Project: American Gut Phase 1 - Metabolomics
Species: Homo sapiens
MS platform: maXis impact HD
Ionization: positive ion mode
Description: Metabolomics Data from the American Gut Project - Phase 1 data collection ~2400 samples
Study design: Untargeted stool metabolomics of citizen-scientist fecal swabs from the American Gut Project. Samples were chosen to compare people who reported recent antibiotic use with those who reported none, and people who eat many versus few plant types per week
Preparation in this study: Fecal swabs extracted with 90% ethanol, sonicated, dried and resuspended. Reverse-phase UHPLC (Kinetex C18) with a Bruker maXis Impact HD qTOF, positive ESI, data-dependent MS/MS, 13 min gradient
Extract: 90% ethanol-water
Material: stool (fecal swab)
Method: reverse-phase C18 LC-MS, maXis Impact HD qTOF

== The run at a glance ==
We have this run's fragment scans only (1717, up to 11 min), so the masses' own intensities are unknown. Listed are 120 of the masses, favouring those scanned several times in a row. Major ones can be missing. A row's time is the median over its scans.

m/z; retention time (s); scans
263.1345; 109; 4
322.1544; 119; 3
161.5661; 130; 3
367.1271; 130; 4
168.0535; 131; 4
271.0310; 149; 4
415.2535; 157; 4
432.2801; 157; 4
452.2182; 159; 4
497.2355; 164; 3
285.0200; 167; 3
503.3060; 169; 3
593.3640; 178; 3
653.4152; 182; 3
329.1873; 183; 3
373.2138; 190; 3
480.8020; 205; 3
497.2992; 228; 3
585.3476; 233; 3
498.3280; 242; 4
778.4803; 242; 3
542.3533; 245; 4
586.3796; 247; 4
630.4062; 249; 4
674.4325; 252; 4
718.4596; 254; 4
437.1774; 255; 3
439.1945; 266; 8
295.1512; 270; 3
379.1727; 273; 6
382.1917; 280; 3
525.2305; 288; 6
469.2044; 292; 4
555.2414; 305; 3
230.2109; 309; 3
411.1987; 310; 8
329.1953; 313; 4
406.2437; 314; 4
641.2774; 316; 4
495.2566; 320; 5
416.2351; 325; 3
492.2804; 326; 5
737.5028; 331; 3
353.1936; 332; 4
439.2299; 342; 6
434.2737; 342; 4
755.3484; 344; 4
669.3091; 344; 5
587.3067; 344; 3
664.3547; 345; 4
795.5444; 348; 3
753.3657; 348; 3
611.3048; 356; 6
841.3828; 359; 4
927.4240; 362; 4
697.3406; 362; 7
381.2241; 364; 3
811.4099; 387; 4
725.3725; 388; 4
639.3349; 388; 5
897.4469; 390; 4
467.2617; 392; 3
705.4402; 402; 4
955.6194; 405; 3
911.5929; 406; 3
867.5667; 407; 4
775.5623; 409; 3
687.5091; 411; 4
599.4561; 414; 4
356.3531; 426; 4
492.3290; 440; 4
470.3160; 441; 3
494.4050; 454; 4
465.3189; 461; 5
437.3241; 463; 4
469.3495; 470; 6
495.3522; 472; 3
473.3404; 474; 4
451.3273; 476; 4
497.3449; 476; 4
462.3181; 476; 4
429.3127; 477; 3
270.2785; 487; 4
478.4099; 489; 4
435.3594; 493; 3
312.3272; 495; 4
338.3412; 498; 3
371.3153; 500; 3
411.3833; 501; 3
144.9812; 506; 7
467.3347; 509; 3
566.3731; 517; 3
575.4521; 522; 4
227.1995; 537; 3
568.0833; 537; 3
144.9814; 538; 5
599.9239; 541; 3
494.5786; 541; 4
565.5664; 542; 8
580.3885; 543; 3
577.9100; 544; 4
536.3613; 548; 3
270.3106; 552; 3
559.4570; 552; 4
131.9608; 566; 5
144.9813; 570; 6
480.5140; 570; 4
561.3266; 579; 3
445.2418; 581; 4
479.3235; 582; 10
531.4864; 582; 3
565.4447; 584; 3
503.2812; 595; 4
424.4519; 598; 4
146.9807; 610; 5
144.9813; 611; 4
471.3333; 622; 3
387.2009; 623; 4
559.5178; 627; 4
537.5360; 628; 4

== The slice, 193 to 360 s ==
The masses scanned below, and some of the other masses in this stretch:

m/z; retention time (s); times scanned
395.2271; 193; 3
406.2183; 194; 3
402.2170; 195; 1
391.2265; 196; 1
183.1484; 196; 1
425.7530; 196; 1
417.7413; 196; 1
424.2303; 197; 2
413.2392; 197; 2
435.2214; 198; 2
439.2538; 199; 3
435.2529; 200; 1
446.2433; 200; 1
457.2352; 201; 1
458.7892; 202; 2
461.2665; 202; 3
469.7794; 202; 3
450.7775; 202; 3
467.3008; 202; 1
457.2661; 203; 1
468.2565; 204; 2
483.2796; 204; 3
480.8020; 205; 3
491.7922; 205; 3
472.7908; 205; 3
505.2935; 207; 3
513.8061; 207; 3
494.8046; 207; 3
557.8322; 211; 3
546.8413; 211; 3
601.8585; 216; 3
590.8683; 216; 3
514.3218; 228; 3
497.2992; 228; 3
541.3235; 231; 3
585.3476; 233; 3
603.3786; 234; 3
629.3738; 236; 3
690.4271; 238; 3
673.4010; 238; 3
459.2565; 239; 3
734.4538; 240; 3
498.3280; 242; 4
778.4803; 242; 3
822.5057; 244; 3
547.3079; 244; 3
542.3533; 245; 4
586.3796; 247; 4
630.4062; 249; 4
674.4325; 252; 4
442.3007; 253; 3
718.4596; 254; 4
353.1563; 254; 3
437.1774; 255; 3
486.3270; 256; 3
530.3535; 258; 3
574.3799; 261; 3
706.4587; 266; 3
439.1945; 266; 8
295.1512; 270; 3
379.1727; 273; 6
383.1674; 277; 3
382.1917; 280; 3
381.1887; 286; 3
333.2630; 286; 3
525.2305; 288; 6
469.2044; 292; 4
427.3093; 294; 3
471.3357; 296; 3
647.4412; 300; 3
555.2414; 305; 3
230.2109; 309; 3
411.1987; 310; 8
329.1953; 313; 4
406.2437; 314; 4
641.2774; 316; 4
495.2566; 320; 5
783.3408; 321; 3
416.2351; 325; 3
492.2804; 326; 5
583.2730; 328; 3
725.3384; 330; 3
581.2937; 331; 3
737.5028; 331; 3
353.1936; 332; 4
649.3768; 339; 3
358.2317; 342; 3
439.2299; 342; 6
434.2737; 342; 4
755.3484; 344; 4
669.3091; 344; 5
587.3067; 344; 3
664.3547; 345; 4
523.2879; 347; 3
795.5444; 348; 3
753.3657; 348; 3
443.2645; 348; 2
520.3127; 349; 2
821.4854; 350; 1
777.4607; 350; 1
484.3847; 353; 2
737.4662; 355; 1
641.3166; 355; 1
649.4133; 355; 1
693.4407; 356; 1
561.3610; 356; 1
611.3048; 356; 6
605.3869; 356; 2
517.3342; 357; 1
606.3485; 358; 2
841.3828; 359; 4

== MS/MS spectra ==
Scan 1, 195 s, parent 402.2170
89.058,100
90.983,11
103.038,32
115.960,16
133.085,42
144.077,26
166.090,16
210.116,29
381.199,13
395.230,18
Fragments with one fitting formula: 103.038 C4H7O3+.

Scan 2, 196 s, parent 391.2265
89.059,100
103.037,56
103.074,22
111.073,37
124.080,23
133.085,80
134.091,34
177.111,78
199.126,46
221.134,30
Likely magnesium adduct ion: MgC14H36N2O7Na+.

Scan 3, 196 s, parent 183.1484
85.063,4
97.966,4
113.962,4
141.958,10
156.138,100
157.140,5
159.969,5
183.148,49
Likely formula C10H18N2O ([M+H]+, ion C10H19N2O+). This scan alone may not settle the call.
Peak assignments:
- 156.138 C9H18NO+ loss of HCN
- 183.148 C10H19N2O+ precursor

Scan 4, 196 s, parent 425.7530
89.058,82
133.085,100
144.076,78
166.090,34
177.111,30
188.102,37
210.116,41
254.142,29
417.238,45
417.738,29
Fragments with one fitting formula: 144.076 C5H10N3O2+.

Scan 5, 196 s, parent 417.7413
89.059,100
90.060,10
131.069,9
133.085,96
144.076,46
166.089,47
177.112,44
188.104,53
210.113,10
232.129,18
Fragments with one fitting formula: 144.076 C5H10N3O2+, 89.059 C4H9O2+. Often a marker: 89.059 (polyethylene glycol unit); isomers are possible.

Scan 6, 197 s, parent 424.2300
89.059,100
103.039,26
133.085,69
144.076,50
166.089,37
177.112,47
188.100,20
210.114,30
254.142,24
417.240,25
Likely magnesium adduct ion: MgC16H37N4O5Cl+.

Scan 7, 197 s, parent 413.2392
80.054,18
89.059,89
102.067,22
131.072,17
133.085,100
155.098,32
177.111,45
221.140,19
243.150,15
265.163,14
Likely magnesium adduct ion: MgC15H39N3O6S+.

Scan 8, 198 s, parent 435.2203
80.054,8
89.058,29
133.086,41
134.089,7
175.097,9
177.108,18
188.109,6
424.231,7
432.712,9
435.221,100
Best ion formula, uncertain: C18H36NaO10+. This ion alone may not settle the call.

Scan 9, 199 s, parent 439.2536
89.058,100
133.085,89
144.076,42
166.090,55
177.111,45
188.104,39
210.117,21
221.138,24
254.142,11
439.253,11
Best ion formula, uncertain: C20H39O10+. This ion alone may not settle the call.

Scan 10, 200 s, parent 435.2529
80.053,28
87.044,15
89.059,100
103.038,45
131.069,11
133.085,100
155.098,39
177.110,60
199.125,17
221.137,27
Fragments with one fitting formula: 89.059 C4H9O2+, 87.044 C4H7O2+. Often a marker: 89.059 (polyethylene glycol unit); isomers are possible.

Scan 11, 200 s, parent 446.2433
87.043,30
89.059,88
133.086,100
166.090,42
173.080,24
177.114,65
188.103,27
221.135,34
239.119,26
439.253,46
Fragments with one fitting formula: 89.059 C4H9O2+. Often a marker: 89.059 (polyethylene glycol unit); isomers are possible.

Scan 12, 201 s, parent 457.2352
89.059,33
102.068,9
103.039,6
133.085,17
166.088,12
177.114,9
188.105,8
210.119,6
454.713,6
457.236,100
Fragments with one fitting formula: 103.039 C4H7O3+, 89.059 C4H9O2+. Often a marker: 89.059 (polyethylene glycol unit); isomers are possible.

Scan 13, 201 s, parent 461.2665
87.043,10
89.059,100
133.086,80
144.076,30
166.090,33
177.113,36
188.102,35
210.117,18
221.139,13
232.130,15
Fragments with one fitting formula: 144.076 C5H10N3O2+, 133.086 C6H13O3+, 89.059 C4H9O2+, 87.043 C4H7O2+. Often a marker: 133.086 (polyethylene glycol unit), 89.059 (polyethylene glycol unit); isomers are possible.

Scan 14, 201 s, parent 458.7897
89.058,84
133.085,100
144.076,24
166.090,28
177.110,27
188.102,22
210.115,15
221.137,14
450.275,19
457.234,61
Fragments with one fitting formula: 144.076 C5H10N3O2+.

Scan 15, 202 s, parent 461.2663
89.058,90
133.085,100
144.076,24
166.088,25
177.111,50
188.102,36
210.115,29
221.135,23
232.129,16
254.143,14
Fragments with one fitting formula: 144.076 C5H10N3O2+.

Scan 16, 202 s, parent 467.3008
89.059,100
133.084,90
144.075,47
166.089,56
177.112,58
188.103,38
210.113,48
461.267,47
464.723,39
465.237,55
Best ion formula, uncertain: C26H43O7+. This scan alone may not settle the call. Much of the strong signal is not assigned to this ion.

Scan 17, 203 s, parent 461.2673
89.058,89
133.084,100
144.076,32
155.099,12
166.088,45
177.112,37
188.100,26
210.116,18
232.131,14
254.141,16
Fragments with one fitting formula: 144.076 C5H10N3O2+.

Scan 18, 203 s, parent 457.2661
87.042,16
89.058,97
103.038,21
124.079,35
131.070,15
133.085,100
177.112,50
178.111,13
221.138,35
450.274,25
The ion is C20H41O11+. This scan alone may not settle the call.

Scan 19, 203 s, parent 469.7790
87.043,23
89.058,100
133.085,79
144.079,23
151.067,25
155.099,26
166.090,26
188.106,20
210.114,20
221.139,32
Unknown.

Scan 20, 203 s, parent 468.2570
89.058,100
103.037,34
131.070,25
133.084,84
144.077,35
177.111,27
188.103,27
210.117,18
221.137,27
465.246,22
Fragments with one fitting formula: 131.070 C6H11O3+.

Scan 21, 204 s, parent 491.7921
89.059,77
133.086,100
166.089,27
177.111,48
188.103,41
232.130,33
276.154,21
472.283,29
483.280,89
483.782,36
Fragments with one fitting formula: 133.086 C6H13O3+, 89.059 C4H9O2+. Often a marker: 133.086 (polyethylene glycol unit), 89.059 (polyethylene glycol unit); isomers are possible.

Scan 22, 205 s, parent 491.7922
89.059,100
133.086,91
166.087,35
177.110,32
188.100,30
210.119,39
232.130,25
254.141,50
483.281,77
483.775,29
Fragments with one fitting formula: 89.059 C4H9O2+. Often a marker: 89.059 (polyethylene glycol unit); isomers are possible.

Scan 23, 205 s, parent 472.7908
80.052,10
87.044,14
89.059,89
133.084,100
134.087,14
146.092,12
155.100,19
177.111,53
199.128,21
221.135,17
Fragments with one fitting formula: 146.092 C5H12N3O2+, 89.059 C4H9O2+, 87.044 C4H7O2+. Often a marker: 89.059 (polyethylene glycol unit); isomers are possible.

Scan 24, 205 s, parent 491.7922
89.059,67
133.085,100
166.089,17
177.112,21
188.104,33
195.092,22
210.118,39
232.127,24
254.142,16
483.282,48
Fragments with one fitting formula: 89.059 C4H9O2+. Often a marker: 89.059 (polyethylene glycol unit); isomers are possible.

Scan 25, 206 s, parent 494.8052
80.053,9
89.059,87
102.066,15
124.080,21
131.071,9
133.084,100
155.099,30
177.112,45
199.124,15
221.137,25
Fragments with one fitting formula: 131.071 C6H11O3+, 89.059 C4H9O2+. Often a marker: 89.059 (polyethylene glycol unit); isomers are possible.

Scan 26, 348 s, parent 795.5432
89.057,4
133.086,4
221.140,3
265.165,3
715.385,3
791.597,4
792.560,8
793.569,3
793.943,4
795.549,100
Fragments with one fitting formula: 133.086 C6H13O3+. Often a marker: 133.086 (polyethylene glycol unit); isomers are possible.

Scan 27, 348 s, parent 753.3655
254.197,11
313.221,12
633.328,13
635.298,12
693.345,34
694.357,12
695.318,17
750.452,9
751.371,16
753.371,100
Mass differences fit C2H4O2 to 693.345.

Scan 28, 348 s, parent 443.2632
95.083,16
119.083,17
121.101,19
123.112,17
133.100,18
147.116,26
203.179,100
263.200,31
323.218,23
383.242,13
Best ion formula, uncertain: C23H39O8+. This scan alone may not settle the call.
Peak assignments:
- 121.101 C9H13+
- 133.100 C10H13+
- 147.116 C11H15+
- 203.179 C15H23+
- 263.200 C17H27O2+
- 383.242 C21H35O6+ loss of C2H4O2

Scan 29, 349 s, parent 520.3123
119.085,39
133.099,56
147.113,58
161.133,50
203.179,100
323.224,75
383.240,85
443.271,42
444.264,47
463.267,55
The ion is C25H46NO10+. This scan alone may not settle the call. Much of the strong signal is not assigned to this ion.

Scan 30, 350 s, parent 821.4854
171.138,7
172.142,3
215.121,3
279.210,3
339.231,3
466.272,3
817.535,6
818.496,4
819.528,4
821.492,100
No annotation.

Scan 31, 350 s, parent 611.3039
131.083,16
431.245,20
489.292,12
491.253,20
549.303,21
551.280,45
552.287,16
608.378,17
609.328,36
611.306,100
Best ion formula, uncertain: C29H48NaO12+. This scan alone may not settle the call.
Peak assignments:
- 431.245 C18H39O11+
- 489.292 C21H45O12+
- 549.303 C28H46NaO9+ loss of CH2O3
- 551.280 C27H44NaO10+ loss of C2H4O2
- 552.287 C27H45NaO10+•
- 611.306 C29H48NaO12+ precursor

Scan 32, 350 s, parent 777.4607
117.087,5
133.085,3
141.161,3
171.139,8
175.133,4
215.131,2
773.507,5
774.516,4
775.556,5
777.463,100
Best ion formula, uncertain: C37H70NaO15+. This ion alone may not settle the call.

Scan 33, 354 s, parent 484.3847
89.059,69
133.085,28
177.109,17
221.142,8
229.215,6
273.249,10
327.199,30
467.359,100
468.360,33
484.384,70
Tentatively CCCCCCCCCCOCCOCCOCCOCCOCCOCCOCCO or a related isomer (C24H50O8, [M+NH4]+).
Peak assignments:
- 89.059 C4H9O2+
- 133.085 C6H13O3+
- 229.215 C14H29O2+
- 327.199 C14H31O8+
- 467.359 C24H51O8+ loss of NH3
- 484.384 C24H54NO8+ precursor

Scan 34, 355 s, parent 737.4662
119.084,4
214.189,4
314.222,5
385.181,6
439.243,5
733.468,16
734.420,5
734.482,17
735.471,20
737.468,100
No annotation.

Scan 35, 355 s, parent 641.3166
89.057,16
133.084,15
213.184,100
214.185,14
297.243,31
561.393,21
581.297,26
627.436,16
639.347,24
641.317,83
Best ion formula, uncertain: C30H50NaO13+. This scan alone may not settle the call.
Peak assignments:
- 213.184 C13H25O2+
- 297.243 C18H33O3+
- 581.297 C30H45O11+
- 641.317 C30H50NaO13+ precursor

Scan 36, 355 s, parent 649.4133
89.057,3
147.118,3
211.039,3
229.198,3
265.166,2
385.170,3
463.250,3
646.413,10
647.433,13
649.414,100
The ion is C31H62NaO12+. This ion alone may not settle the call.

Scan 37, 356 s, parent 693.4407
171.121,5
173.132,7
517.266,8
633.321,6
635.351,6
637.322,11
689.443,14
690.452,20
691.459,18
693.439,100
Fragments with one fitting formula: 173.132 C13H17+.

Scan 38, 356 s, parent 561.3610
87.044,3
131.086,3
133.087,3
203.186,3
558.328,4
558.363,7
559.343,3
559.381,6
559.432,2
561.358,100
The ion is C27H54NaO10+. This ion alone may not settle the call.

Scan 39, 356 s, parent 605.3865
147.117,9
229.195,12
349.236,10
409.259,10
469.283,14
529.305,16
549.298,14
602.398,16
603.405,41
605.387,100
The ion is C29H58NaO11+. This ion alone may not settle the call.

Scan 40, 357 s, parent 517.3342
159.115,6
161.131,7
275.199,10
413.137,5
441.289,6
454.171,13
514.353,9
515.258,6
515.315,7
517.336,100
Fragments with one fitting formula: 161.131 C12H17+.

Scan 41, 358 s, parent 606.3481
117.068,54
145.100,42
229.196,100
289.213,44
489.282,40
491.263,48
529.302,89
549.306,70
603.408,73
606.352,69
Unassigned.

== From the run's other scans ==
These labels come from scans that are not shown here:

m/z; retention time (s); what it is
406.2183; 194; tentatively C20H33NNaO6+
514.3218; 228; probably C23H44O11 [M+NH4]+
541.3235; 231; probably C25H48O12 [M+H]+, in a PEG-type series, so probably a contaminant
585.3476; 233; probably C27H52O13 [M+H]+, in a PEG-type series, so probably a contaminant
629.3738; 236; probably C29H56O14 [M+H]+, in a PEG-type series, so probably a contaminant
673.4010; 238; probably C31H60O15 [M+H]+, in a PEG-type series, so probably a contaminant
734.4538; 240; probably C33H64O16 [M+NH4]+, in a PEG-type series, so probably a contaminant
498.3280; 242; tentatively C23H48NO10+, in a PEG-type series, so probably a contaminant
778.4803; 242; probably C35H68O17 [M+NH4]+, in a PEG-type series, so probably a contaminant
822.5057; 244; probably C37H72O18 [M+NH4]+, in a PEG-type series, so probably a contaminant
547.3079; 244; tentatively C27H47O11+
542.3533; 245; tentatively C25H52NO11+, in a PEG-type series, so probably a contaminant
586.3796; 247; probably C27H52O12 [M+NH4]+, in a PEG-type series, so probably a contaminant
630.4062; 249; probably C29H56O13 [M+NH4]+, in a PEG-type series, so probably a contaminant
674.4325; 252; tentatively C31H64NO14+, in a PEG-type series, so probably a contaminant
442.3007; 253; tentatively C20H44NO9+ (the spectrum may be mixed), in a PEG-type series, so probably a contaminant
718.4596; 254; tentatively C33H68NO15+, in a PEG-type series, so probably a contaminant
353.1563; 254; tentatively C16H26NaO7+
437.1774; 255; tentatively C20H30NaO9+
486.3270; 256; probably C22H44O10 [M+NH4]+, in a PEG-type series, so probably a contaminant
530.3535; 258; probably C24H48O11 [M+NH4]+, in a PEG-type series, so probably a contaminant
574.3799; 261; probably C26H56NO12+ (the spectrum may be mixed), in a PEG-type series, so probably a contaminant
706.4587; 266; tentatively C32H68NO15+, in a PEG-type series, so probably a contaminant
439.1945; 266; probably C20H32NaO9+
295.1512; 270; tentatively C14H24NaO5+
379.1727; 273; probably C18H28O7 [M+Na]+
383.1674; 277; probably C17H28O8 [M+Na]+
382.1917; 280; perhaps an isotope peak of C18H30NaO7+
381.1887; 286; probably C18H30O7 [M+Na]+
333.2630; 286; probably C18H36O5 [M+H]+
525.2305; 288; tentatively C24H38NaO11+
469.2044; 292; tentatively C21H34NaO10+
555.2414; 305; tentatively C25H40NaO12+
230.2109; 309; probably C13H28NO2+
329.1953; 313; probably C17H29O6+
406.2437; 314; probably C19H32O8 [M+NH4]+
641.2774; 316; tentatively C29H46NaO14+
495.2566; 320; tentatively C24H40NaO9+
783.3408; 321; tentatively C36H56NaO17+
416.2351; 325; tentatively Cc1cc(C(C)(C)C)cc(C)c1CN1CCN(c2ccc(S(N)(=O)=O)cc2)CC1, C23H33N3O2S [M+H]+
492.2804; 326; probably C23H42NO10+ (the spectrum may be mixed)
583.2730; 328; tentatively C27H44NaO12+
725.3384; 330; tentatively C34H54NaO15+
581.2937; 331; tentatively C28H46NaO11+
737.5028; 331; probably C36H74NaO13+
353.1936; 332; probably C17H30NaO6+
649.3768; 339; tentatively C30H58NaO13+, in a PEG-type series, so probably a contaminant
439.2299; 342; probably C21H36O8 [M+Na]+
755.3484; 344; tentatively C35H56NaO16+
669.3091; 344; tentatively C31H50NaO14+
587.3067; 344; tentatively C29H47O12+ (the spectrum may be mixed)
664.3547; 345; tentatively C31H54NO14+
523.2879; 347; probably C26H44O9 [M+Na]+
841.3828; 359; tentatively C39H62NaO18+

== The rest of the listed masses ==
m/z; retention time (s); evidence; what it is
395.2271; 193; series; probably an ethoxylated polymer, one of a series with steps of C2H4O
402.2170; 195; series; probably an ethoxylated polymer, one of a series with steps of C2H4O
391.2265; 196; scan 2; probably a magnesium adduct ion, in a PEG-type series, so probably a contaminant
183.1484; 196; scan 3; probably C10H18N2O [M+H]+
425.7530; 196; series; probably an ethoxylated polymer, one of a series with steps of C2H4O
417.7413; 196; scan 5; unknown
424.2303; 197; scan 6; probably a magnesium adduct ion, in a PEG-type series, so probably a contaminant
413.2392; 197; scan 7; probably a magnesium adduct ion, in a PEG-type series, so probably a contaminant
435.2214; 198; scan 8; tentatively C18H36NaO10+
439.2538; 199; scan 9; tentatively C20H39O10+, in a PEG-type series, so probably a contaminant
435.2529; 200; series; probably an ethoxylated polymer, one of a series with steps of C2H4O
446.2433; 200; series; probably an ethoxylated polymer, one of a series with steps of C2H4O
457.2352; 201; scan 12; unknown
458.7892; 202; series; probably an ethoxylated polymer, one of a series with steps of C2H4O
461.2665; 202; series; probably an ethoxylated polymer, one of a series with steps of C2H4O
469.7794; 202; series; probably an ethoxylated polymer, one of a series with steps of C2H4O
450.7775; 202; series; probably an ethoxylated polymer, one of a series with steps of C2H4O
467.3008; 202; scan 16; tentatively C26H43O7+ (the spectrum may be mixed)
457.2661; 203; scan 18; probably C20H41O11+, in a PEG-type series, so probably a contaminant
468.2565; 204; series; probably an ethoxylated polymer, one of a series with steps of C2H4O
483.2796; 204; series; probably an ethoxylated polymer, one of a series with steps of C2H4O
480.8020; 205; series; probably an ethoxylated polymer, one of a series with steps of C2H4O
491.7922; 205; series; probably an ethoxylated polymer, one of a series with steps of C2H4O
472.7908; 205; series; probably an ethoxylated polymer, one of a series with steps of C2H4O
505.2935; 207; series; probably an ethoxylated polymer, one of a series with steps of C2H4O
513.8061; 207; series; probably an ethoxylated polymer, one of a series with steps of C2H4O
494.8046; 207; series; probably an ethoxylated polymer, one of a series with steps of C2H4O
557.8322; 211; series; probably an ethoxylated polymer, one of a series with steps of C2H4O
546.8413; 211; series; probably an ethoxylated polymer, one of a series with steps of C2H4O
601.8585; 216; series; probably an ethoxylated polymer, one of a series with steps of C2H4O
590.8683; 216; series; probably an ethoxylated polymer, one of a series with steps of C2H4O
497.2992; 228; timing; probably [M+H]+ of the molecule that gives 514.3218 (C23H44O11)
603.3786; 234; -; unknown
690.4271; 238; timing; probably [M+NH4]+ of the molecule that gives 673.4010 (C31H60O15), in a PEG-type series, so probably a contaminant
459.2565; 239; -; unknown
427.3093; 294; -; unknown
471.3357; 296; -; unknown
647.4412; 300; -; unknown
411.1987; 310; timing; probably [M+Na]+ of the molecule that gives 406.2437 (C19H32O8)
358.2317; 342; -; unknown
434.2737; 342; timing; probably [M+NH4]+ of the molecule that gives 439.2299 (C21H36O8)
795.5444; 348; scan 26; unknown
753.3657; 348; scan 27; unknown
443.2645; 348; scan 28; tentatively C23H39O8+
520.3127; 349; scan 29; probably C25H46NO10+ (the spectrum may be mixed)
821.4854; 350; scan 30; unknown
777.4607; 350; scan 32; tentatively C37H70NaO15+
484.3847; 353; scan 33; tentatively CCCCCCCCCCOCCOCCOCCOCCOCCOCCOCCO or an isomer, C24H50O8 [M+NH4]+, usually a lab contaminant
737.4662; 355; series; probably an ethoxylated polymer, one of a series with steps of C2H4O
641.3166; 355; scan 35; tentatively C30H50NaO13+
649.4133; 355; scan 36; probably C31H62NaO12+, in a PEG-type series, so probably a contaminant
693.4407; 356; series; probably an ethoxylated polymer, one of a series with steps of C2H4O
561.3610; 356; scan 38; probably C27H54NaO10+, in a PEG-type series, so probably a contaminant
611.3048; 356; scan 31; tentatively C29H48NaO12+
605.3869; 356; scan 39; probably C29H58NaO11+, in a PEG-type series, so probably a contaminant
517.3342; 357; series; probably an ethoxylated polymer, one of a series with steps of C2H4O
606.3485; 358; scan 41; unknown

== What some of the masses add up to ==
- At 228 s, 2 masses probably come from one molecule, C23H44O11: 514.3218 [M+NH4]+ and 497.2992 [M+H]+.
- At 238 s, 2 masses probably come from one molecule, C31H60O15, in a PEG-type series, so probably a contaminant: 673.4010 [M+H]+ and 690.4271 [M+NH4]+.
- At 314 s, 2 masses probably come from one molecule, C19H32O8: 406.2437 [M+NH4]+ and 411.1987 [M+Na]+.
- At 342 s, 2 masses probably come from one molecule, C21H36O8: 439.2299 [M+Na]+ and 434.2737 [M+NH4]+.